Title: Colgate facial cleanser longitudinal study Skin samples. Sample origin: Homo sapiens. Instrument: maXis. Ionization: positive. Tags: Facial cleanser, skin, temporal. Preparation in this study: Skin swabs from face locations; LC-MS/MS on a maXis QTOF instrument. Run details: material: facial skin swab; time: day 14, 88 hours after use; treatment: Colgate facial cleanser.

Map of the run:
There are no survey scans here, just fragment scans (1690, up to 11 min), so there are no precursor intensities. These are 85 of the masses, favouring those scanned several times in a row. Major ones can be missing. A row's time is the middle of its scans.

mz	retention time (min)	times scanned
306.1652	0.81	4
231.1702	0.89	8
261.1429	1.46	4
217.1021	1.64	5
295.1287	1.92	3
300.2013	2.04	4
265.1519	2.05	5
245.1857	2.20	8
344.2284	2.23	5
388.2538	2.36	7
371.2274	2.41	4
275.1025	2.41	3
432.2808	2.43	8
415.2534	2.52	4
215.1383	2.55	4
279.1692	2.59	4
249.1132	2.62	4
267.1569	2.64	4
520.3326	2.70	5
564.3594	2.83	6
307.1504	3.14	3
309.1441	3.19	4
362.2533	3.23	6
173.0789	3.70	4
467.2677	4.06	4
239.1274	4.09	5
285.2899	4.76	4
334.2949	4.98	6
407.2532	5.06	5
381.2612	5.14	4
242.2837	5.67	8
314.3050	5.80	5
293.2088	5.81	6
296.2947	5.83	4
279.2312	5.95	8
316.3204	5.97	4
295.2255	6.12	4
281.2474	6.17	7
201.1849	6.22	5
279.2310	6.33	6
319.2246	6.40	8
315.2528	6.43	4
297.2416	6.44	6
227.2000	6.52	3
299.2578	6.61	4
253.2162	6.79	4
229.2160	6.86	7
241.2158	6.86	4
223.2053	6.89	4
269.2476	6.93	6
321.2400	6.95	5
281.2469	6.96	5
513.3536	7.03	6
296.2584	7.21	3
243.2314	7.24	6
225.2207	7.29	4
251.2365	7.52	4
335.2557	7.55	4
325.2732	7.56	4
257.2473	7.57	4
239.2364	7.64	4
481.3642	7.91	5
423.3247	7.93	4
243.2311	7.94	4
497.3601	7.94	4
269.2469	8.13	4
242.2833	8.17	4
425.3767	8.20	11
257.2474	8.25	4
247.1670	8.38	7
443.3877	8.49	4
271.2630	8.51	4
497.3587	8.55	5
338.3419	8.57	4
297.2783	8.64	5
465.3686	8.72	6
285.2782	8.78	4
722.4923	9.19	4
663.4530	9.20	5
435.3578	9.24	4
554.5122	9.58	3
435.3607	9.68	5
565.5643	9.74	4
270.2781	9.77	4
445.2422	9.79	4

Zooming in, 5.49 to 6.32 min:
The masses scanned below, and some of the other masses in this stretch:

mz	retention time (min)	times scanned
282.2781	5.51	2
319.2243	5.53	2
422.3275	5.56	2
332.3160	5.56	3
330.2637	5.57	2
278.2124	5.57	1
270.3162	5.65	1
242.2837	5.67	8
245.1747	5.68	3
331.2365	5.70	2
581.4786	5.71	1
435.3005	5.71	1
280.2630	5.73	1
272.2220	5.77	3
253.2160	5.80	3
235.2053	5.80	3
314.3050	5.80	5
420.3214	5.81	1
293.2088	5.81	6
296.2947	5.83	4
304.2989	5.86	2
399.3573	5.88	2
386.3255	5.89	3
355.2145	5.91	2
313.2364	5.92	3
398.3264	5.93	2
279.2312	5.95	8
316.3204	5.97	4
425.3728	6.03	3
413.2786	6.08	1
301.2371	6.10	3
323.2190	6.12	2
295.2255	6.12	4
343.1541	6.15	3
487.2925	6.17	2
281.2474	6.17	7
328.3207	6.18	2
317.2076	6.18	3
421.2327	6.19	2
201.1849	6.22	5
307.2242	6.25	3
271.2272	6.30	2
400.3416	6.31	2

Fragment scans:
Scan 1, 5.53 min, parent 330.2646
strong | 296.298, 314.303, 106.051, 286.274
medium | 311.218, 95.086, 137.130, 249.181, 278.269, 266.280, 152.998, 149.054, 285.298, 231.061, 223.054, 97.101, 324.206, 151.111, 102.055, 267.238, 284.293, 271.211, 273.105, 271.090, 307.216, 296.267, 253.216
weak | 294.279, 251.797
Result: Ion formula C18H36NO4+; adduct and structure open. A better scan would help confirm this. Some main peaks are unassigned, so the spectrum may be mixed.

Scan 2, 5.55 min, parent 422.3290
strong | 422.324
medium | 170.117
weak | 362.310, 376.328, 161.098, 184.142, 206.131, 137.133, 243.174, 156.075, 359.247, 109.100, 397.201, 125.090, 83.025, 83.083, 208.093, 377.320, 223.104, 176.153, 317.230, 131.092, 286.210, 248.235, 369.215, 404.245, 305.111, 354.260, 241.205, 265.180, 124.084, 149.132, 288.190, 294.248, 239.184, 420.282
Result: Ion formula probably C25H44NO4+. A better scan would help confirm this.

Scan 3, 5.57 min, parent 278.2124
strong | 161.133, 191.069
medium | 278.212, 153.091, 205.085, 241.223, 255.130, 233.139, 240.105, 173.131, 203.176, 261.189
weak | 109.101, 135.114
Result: Ion formula probably C17H28NO2+.

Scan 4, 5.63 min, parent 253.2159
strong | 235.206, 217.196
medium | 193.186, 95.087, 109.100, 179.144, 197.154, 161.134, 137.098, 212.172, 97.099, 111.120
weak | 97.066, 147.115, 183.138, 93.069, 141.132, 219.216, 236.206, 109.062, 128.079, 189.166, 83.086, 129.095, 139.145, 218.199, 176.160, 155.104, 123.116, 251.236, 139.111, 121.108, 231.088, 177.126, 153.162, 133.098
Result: Ion formula C16H29O2+; adduct and structure open. Estimated probability 0.99.
Fragment ions:
- 235.206: C16H27O+ (loss of H2O)
- 217.196: C16H25+ (loss of 2 H2O)
- 197.154: C12H21O2+ (loss of C4H8)
- 183.138: C11H19O2+ (loss of C5H10)
- 179.144: C12H19O+ (loss of C4H10O)
- 139.111: C9H15O+
- 123.116: C9H15+
- 109.100: C8H13+
- 95.087: C7H11+
- 93.069: C7H9+
- 83.086: C6H11+

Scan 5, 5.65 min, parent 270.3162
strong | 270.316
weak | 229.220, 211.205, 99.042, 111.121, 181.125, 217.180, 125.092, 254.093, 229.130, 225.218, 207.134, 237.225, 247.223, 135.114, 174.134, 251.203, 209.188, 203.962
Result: Ion formula probably C18H40N+. A better scan would help confirm this.

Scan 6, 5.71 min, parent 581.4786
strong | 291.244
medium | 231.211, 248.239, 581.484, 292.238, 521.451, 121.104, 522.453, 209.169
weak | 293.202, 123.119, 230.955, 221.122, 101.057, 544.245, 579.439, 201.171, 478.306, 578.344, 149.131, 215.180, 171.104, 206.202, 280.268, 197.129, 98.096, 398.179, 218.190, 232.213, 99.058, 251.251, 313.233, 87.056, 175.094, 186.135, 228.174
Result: The ion at 291.244 would be the monomer if this is a proton-bound dimer. By mass alone: 98.096 C6H12N+, 87.056 C3H7N2O+. Formula: undetermined. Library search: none.

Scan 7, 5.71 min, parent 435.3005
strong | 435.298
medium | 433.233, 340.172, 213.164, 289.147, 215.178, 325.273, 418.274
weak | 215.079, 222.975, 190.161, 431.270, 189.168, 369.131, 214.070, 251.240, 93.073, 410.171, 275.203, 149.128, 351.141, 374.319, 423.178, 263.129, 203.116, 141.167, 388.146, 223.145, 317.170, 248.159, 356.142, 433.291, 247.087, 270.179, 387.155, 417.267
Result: Losses from the precursor: NH3 to 418.274. By mass alone: 149.128 C6H17N2O2+. Formula: undetermined. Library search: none.

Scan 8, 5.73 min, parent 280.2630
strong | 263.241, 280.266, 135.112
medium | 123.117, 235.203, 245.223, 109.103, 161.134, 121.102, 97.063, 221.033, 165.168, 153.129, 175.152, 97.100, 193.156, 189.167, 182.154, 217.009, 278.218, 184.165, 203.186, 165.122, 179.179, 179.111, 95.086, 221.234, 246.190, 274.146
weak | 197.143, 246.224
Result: Ion formula probably C18H34NO+.

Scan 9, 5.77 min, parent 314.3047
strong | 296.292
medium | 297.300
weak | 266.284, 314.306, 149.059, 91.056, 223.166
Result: Likely formula C19H39NO2 ([M+H]+, ion C19H40NO2+). Estimated probability 0.96.
Fragment ions:
- 314.306: precursor
- 296.292: C19H38NO+ (loss of H2O)
- 266.284: C18H36N+ (loss of CH4O2)

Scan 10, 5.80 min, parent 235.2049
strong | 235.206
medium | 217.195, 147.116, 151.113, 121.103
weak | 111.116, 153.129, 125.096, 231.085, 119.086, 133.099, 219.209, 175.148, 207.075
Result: Ion formula C16H27O+; adduct and structure open. Estimated probability 1.00.
Fragment ions:
- 235.206: precursor
- 217.195: C16H25+ (loss of H2O)
- 175.148: C13H19+ (loss of C3H8O)
- 151.113: C10H15O+ (loss of C6H12)
- 147.116: C11H15+ (loss of C5H12O)
- 125.096: C8H13O+
- 119.086: C9H11+
- 111.116: C8H15+

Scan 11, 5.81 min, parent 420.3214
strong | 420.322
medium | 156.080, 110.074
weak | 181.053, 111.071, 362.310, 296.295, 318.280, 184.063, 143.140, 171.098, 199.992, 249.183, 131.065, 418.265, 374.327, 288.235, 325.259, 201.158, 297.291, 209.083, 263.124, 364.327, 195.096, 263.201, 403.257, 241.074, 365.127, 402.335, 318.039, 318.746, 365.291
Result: Ion formula probably C24H42N3O3+.

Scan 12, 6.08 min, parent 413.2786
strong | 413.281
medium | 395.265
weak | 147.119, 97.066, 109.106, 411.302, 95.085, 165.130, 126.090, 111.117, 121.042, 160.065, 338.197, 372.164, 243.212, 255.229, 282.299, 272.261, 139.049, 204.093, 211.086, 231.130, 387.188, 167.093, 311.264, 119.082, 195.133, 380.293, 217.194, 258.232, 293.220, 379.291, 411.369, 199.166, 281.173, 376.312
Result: Losses from the precursor: H2S to 379.291, C2H8NO4P to 272.261. By mass alone: 111.117 C8H15+, 97.066 C6H9O+, 95.085 C7H11+. Formula: undetermined. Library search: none.

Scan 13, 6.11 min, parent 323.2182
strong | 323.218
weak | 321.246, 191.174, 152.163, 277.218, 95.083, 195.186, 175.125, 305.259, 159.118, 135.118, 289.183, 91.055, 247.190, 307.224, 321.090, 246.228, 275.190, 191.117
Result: Ion formula probably C19H31O4+. A better scan would help confirm this.

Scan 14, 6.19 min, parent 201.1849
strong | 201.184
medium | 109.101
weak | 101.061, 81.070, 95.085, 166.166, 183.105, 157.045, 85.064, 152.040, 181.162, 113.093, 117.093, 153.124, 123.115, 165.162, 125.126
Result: Ion formula C12H25O2+; adduct and structure open. Estimated probability 0.97.
Fragment ions:
- 201.184: precursor
- 109.101: C8H13+
- 101.061: C5H9O2+
- 95.085: C7H11+
- 85.064: C5H9O+
- 81.070: C6H9+

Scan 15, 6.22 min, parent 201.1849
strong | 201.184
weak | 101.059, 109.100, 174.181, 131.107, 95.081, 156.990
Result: Ion formula C12H25O2+; adduct and structure open. Estimated probability 0.94.
Possible structures for C12H24O2 [M+H]+ (probability):
- 2-ethyl-2-[(2S,3S)-3-methylhexan-2-yl]-1,3-dioxolane, CCCC(C)C(C)C1(CC)OCCO1, p=0.13
- 2-methylbutyl heptanoate, CCCCCCC(=O)OCC(C)CC, p=0.07
- Pentyl heptanoate, CCCCCCC(=O)OCCCCC, p=0.05
- something else, p=0.75
Fragment ions:
- 201.184: precursor
- 131.107: C7H15O2+ (loss of C5H10)
- 109.100: C8H13+
- 101.059: C5H9O2+

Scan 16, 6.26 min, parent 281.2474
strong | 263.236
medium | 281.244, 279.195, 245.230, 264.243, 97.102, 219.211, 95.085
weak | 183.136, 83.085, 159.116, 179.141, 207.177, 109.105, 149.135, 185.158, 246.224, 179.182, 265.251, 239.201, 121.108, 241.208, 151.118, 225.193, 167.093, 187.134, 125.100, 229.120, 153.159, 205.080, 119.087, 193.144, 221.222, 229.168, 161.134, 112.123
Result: Ion formula C18H33O2+; adduct and structure open. Estimated probability 1.00.
Fragment ions:
- 281.244: precursor
- 263.236: C18H31O+ (loss of H2O)
- 239.201: C15H27O2+ (loss of C3H6)
- 219.211: C16H27+ (loss of C2H6O2)
- 97.102: C7H13+
- 95.085: C7H11+
- 83.085: C6H11+

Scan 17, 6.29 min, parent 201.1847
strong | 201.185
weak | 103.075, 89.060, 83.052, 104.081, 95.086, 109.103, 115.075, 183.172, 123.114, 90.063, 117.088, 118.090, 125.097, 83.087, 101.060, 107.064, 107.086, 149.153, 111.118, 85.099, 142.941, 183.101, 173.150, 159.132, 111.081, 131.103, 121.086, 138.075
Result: Likely formula C12H24O2 ([M+H]+, ion C12H25O2+). Estimated probability 0.91. Class: Fatty Acyls.
Possible structures for C12H24O2 [M+H]+ (probability):
- Dodecanoic acid, CCCCCCCCCCCC(=O)O, p=0.25
- Ethyl decanoate, CCCCCCCCCC(=O)OCC, p=0.18
- something else, p=0.57
Fragment ions:
- 201.185: precursor
- 115.075: C6H11O2+ (loss of C6H14)
- 107.086: C8H11+
- 103.075: C5H11O2+ (loss of C7H14)
- 101.060: C5H9O2+
- 95.086: C7H11+

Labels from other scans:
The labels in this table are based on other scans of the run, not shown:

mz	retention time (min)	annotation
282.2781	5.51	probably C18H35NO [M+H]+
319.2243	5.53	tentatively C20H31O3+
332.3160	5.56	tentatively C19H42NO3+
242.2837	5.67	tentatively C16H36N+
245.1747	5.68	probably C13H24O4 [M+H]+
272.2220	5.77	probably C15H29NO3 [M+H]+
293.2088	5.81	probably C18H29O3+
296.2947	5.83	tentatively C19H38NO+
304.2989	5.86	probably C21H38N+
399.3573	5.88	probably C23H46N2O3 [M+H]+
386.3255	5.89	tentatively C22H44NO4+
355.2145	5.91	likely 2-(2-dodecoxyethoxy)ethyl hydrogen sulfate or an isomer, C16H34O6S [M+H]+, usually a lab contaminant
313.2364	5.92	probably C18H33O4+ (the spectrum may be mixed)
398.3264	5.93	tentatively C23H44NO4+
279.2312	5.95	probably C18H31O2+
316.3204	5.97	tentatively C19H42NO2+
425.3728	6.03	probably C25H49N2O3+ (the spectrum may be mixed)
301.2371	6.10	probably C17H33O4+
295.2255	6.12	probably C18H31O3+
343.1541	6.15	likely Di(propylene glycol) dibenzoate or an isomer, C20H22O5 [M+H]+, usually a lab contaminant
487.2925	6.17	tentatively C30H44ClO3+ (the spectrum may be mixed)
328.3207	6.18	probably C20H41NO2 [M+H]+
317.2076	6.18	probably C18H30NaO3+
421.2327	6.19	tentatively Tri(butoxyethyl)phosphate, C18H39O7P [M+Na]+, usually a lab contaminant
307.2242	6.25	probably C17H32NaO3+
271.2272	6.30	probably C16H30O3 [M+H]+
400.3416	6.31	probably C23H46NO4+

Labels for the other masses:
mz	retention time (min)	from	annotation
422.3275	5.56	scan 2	tentatively C25H44NO4+
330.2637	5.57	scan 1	probably C18H36NO4+ (the spectrum may be mixed)
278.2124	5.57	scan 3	tentatively C17H28NO2+
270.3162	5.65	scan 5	tentatively C18H40N+
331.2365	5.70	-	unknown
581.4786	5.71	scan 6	unknown
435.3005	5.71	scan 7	unknown
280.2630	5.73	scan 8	tentatively C18H34NO+
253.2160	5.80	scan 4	C16H29O2+
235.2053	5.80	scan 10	C16H27O+
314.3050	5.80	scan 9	probably C19H39NO2 [M+H]+
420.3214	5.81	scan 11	tentatively C24H42N3O3+
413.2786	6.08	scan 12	unknown
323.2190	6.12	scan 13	tentatively C19H31O4+
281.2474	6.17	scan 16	C18H33O2+
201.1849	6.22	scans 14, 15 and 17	probably C12H24O2 [M+H]+